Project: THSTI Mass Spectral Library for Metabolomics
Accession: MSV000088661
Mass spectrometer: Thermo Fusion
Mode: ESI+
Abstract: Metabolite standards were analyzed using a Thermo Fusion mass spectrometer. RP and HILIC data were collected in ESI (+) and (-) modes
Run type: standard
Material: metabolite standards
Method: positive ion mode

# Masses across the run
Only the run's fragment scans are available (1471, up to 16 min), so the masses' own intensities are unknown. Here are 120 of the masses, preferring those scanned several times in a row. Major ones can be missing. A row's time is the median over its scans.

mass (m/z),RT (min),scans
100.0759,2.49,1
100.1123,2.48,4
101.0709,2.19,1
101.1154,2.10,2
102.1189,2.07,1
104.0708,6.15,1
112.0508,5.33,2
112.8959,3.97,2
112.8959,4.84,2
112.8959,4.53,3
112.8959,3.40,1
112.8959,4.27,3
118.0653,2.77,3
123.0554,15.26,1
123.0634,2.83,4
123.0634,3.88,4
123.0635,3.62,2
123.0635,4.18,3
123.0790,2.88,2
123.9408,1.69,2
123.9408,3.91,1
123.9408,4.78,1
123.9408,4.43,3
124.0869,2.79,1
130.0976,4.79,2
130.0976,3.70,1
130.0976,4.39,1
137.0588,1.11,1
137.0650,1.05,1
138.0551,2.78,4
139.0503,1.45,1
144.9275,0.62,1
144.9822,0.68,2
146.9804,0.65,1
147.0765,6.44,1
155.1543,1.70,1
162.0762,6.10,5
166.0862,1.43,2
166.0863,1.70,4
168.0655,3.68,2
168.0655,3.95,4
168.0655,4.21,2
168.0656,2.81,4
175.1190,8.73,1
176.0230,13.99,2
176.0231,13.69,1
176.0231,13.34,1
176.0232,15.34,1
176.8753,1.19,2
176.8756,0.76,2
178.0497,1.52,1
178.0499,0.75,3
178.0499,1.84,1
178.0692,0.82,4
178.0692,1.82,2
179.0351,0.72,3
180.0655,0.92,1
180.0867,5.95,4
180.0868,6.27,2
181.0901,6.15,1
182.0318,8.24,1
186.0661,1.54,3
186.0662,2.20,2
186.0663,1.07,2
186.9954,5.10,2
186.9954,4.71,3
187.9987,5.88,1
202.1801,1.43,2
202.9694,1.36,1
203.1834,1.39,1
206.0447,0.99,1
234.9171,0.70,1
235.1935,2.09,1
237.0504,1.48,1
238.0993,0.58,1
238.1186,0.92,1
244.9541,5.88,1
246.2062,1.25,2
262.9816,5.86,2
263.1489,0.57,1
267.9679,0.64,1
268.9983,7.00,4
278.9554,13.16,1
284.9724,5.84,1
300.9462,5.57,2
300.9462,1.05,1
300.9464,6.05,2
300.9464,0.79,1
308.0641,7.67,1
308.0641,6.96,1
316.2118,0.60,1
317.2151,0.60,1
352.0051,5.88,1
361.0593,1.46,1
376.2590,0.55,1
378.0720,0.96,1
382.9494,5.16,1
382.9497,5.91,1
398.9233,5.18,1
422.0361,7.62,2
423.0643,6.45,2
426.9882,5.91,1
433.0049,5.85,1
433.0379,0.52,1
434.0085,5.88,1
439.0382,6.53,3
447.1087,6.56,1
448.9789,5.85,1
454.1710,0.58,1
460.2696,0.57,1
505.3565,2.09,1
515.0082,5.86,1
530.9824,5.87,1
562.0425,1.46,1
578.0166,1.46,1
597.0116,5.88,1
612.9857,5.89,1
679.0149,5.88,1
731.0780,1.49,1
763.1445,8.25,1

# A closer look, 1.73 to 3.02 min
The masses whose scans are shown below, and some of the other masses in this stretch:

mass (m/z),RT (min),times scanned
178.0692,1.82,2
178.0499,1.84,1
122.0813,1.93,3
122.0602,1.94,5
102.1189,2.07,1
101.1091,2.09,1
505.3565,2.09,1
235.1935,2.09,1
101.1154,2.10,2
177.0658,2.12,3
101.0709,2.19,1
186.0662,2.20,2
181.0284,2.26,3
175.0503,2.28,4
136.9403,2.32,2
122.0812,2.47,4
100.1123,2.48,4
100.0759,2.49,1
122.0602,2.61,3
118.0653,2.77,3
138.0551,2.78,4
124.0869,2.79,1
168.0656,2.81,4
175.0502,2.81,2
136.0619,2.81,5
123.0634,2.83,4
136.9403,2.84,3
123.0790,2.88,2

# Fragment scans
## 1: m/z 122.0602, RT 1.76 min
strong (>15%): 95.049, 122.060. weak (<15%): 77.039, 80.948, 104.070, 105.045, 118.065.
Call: Composition C7H8NO+; not identified further.
Annotated peaks: 122.060 = C7H8NO+ precursor | 95.049 = C6H7O+ (loss of HCN) | 77.039 = C6H5+ (loss of CH3NO)

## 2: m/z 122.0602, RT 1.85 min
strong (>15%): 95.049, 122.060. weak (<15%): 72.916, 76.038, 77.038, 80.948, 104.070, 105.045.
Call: Composition C7H8NO+; not identified further.
Annotated peaks: 122.060 = C7H8NO+ precursor | 95.049 = C6H7O+ (loss of HCN) | 77.038 = C6H5+ (loss of CH3NO)

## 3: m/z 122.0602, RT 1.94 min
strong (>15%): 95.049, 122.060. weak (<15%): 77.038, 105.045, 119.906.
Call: Composition C7H8NO+; not identified further.
Annotated peaks: 122.060 = C7H8NO+ precursor | 95.049 = C6H7O+ (loss of HCN) | 77.038 = C6H5+ (loss of CH3NO)

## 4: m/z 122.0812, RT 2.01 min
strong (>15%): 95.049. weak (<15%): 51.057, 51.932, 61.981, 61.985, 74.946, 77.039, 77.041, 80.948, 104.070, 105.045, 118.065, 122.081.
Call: Best ion formula, uncertain: C4H12NO3+. Some main peaks are unassigned, so the spectrum may be mixed.

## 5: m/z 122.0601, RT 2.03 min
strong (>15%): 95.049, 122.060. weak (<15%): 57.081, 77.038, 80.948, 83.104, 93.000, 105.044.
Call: Composition C7H8NO+; not identified further.
Annotated peaks: 122.060 = C7H8NO+ precursor | 95.049 = C6H7O+ (loss of HCN) | 77.038 = C6H5+ (loss of CH3NO)

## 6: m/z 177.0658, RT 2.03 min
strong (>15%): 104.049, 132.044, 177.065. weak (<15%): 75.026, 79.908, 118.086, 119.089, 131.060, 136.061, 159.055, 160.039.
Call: Ion C9H9N2O2+, likely [M+H]+ of C9H8N2O2; structure open.
Annotated peaks: 177.065 = C9H9N2O2+ precursor | 160.039 = C9H6NO2+ (loss of NH3) | 159.055 = C9H7N2O+ (loss of H2O) | 132.044 = C8H6NO+ (loss of CH3NO) | 131.060 = C8H7N2+ (loss of CH2O2) | 104.049 = C7H6N+ (loss of C2H3NO2)

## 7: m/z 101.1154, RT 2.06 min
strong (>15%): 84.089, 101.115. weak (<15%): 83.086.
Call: Composition C6H14N+; not identified further. What was isolated is the M+1 isotope of that ion.

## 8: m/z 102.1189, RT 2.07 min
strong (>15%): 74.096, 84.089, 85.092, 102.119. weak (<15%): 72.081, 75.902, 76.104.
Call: Neutral losses: NH3 to 85.092.

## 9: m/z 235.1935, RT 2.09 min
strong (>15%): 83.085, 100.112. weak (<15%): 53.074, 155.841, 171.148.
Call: Small ions: 100.112 C6H14N+.

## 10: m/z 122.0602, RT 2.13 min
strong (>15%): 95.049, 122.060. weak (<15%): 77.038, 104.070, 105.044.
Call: Composition C7H8NO+; not identified further.
Annotated peaks: 122.060 = C7H8NO+ precursor | 95.049 = C6H7O+ (loss of HCN) | 77.038 = C6H5+ (loss of CH3NO)

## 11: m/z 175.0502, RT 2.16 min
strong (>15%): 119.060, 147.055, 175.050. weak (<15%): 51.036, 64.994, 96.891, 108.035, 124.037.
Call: Ion C9H7N2O2+, likely [M+H]+ of C9H6N2O2; structure open.
Annotated peaks: 175.050 = C9H7N2O2+ precursor | 147.055 = C8H7N2O+ (loss of CO) | 119.060 = C7H7N2+ (loss of C2O2)
Structure candidates for C9H6N2O2 [M+H]+, most likely first: 8-aminoquinoline-5,6-dione, NC1=CC(=O)C(=O)c2cccnc21 (0.11) | 4-aminoquinoline-5,6-dione, Nc1ccnc2c1C(=O)C(=O)C=C2 (0.03) | 3-(1H-imidazol-2-yl)cyclohexa-3,5-diene-1,2-dione, O=C1C=CC=C(c2ncc[nH]2)C1=O (0.03) | something else (0.83)

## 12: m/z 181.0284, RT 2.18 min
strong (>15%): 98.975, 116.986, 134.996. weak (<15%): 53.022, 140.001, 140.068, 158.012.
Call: Probably not a sample metabolite as such: calcium adduct ion, CaC6H9N2O2+.

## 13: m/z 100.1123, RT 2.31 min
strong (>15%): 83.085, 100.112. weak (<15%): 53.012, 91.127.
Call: Composition C6H14N+; not identified further.
Annotated peaks: 100.112 = C6H14N+ precursor | 83.085 = C6H11+ (loss of NH3)

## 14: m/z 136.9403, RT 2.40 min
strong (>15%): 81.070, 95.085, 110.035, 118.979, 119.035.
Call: Not annotated.

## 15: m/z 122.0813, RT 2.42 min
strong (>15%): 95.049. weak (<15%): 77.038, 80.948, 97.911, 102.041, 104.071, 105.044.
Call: Best ion formula, uncertain: C4H12NO3+. Some main peaks are unassigned, so the spectrum may be mixed.

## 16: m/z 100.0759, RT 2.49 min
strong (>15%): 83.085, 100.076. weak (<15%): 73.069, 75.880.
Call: Best ion formula, uncertain: C5H10NO+. Some main peaks are unassigned, so the spectrum may be mixed.

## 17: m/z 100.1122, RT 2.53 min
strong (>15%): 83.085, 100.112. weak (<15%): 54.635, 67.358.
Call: Composition C6H14N+; not identified further. A better scan would help confirm this.
Annotated peaks: 100.112 = C6H14N+ precursor | 83.085 = C6H11+ (loss of NH3)

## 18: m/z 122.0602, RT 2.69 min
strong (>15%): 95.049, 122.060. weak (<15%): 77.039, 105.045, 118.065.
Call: Composition C7H8NO+; not identified further.
Annotated peaks: 122.060 = C7H8NO+ precursor | 95.049 = C6H7O+ (loss of HCN) | 77.039 = C6H5+ (loss of CH3NO)

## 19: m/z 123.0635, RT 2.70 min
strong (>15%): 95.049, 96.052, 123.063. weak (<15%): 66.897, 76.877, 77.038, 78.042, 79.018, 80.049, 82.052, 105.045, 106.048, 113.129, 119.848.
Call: Composition C7H8NO+; not identified further. What was isolated is the M+1 isotope of that ion.

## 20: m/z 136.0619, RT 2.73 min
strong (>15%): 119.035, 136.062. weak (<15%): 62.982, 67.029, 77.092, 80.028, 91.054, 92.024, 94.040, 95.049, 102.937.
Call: Composition C5H6N5+; not identified further. Likely class: Imidazopyrimidines.
Annotated peaks: 136.062 = C5H6N5+ precursor | 119.035 = C5H3N4+ (loss of NH3) | 94.040 = C4H4N3+ (loss of CH2N2) | 92.024 = C4H2N3+ (loss of CH4N2) | 67.029 = C3H3N2+ (loss of C2H3N3)

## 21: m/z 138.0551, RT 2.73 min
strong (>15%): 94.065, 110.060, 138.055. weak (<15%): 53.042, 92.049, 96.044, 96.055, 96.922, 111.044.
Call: Composition C7H8NO2+; not identified further.
Annotated peaks: 138.055 = C7H8NO2+ precursor | 111.044 = C6H7O2+ (loss of HCN) | 110.060 = C6H8NO+ (loss of CO) | 96.044 = C5H6NO+ (loss of C2H2O) | 94.065 = C6H8N+ (loss of CO2) | 92.049 = C6H6N+ (loss of CH2O2)

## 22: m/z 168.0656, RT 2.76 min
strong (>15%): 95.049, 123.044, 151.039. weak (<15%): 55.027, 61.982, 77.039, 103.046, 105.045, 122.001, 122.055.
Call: Composition C8H10NO3+; not identified further.
Annotated peaks: 151.039 = C8H7O3+ (loss of NH3) | 123.044 = C7H7O2+ (loss of CH3NO) | 95.049 = C6H7O+ (loss of C2H3NO2) | 77.039 = C6H5+ (loss of C2H5NO3)

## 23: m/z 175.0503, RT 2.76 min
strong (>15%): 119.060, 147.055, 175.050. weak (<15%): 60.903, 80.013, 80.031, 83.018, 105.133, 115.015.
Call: Composition C9H7N2O2+; not identified further.
Annotated peaks: 175.050 = C9H7N2O2+ precursor | 147.055 = C8H7N2O+ (loss of CO) | 119.060 = C7H7N2+ (loss of C2O2) | 80.013 = C4H2NO+ (loss of C5H5NO)

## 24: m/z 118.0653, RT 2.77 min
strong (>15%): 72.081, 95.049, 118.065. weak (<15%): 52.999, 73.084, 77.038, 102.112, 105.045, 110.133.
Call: Best ion formula, uncertain: C8H8N+. A better scan would help confirm this. Some main peaks are unassigned, so the spectrum may be mixed.

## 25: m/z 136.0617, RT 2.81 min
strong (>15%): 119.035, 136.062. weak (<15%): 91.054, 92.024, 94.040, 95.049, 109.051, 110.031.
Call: Composition C5H6N5+; not identified further.
Annotated peaks: 136.062 = C5H6N5+ precursor | 119.035 = C5H3N4+ (loss of NH3) | 109.051 = C4H5N4+ (loss of HCN) | 94.040 = C4H4N3+ (loss of CH2N2) | 92.024 = C4H2N3+ (loss of CH4N2)

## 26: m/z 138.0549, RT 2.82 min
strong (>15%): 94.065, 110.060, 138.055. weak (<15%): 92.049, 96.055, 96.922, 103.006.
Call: Composition C7H8NO2+; not identified further.
Annotated peaks: 138.055 = C7H8NO2+ precursor | 110.060 = C6H8NO+ (loss of CO) | 94.065 = C6H8N+ (loss of CO2) | 92.049 = C6H6N+ (loss of CH2O2)

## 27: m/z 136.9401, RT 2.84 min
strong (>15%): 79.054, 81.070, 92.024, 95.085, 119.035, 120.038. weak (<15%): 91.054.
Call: No confident match or formula.

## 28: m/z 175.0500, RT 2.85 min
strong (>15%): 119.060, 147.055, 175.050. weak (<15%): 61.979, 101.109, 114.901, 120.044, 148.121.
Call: Ion C9H7N2O2+, likely [M+H]+ of C9H6N2O2; structure open.
Annotated peaks: 175.050 = C9H7N2O2+ precursor | 147.055 = C8H7N2O+ (loss of CO) | 120.044 = C7H6NO+ (loss of C2HNO) | 119.060 = C7H7N2+ (loss of C2O2)
Structure candidates for C9H6N2O2 [M+H]+, most likely first: Toluene diisocyanate, Cc1ccc(N=C=O)cc1N=C=O (0.28) | 5-[(E)-(5-oxopyrrol-2-ylidene)methyl]pyrrol-2-one, O=C1C=CC(C=C2C=CC(=O)N2)=N1 (0.04) | 6-methylquinoxaline-5,8-dione, CC1=CC(=O)c2nccnc2C1=O (0.03) | something else (0.65)

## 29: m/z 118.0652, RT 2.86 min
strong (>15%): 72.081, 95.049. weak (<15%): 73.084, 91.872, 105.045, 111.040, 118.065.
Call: Composition C8H8N+; not identified further. A better scan would help confirm this. Some main peaks are unassigned, so the spectrum may be mixed.

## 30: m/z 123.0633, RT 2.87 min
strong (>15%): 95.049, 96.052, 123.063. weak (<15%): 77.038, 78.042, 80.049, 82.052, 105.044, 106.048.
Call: Composition C7H8NO+; not identified further. What was isolated is the M+1 isotope of that ion.

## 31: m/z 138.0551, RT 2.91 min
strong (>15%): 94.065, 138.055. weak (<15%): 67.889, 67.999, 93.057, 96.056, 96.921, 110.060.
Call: Composition C7H8NO2+; not identified further.
Annotated peaks: 138.055 = C7H8NO2+ precursor | 110.060 = C6H8NO+ (loss of CO) | 94.065 = C6H8N+ (loss of CO2) | 93.057 = C6H7N+•

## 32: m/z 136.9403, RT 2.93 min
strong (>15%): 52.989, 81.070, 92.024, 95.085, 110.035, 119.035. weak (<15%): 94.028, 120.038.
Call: Unknown.

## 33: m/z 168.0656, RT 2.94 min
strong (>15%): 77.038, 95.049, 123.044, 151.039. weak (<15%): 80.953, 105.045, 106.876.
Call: Composition C8H10NO3+; not identified further.
Annotated peaks: 151.039 = C8H7O3+ (loss of NH3) | 123.044 = C7H7O2+ (loss of CH3NO) | 95.049 = C6H7O+ (loss of C2H3NO2) | 77.038 = C6H5+ (loss of C2H5NO3)

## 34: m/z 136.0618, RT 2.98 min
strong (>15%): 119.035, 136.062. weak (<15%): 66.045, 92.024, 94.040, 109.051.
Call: Composition C5H6N5+; not identified further.
Annotated peaks: 136.062 = C5H6N5+ precursor | 119.035 = C5H3N4+ (loss of NH3) | 109.051 = C4H5N4+ (loss of HCN) | 94.040 = C4H4N3+ (loss of CH2N2) | 92.024 = C4H2N3+ (loss of CH4N2)

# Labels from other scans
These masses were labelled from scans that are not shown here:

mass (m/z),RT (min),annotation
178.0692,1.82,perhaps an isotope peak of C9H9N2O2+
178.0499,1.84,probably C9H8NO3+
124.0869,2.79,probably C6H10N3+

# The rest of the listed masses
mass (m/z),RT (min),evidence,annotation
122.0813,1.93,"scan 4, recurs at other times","tentatively C4H12NO3+ (the spectrum may be mixed) (perhaps background, or a peak's tail)"
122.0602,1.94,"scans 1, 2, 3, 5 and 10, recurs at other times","C7H8NO+ (perhaps background, or a peak's tail)"
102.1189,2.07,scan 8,unknown
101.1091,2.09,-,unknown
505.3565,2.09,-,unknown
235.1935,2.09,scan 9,unknown
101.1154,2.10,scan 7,perhaps an isotope peak of C6H14N+
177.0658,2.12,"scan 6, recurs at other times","probably C9H8N2O2 [M+H]+ (perhaps background, or a peak's tail)"
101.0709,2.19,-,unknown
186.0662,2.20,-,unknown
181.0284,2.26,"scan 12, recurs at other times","probably a calcium adduct ion (perhaps background, or a peak's tail)"
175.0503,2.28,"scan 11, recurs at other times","probably C9H6N2O2 [M+H]+ (perhaps background, or a peak's tail)"
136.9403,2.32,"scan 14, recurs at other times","unknown (perhaps background, or a peak's tail)"
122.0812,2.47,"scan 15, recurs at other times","tentatively C4H12NO3+ (the spectrum may be mixed) (perhaps background, or a peak's tail)"
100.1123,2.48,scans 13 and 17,C6H14N+
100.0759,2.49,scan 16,tentatively C5H10NO+ (the spectrum may be mixed)
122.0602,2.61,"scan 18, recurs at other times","C7H8NO+ (perhaps background, or a peak's tail)"
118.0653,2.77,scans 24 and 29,tentatively C8H8N+ (the spectrum may be mixed)
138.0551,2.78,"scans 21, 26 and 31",C7H8NO2+
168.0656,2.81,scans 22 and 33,C8H10NO3+
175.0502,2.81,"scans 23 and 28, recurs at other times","probably C9H6N2O2 [M+H]+ (perhaps background, or a peak's tail)"
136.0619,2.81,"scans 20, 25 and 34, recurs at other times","C5H6N5+ (perhaps background, or a peak's tail)"
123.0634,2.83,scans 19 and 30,perhaps an isotope peak of C7H8NO+
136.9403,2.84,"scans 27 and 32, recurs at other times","unknown (perhaps background, or a peak's tail)"
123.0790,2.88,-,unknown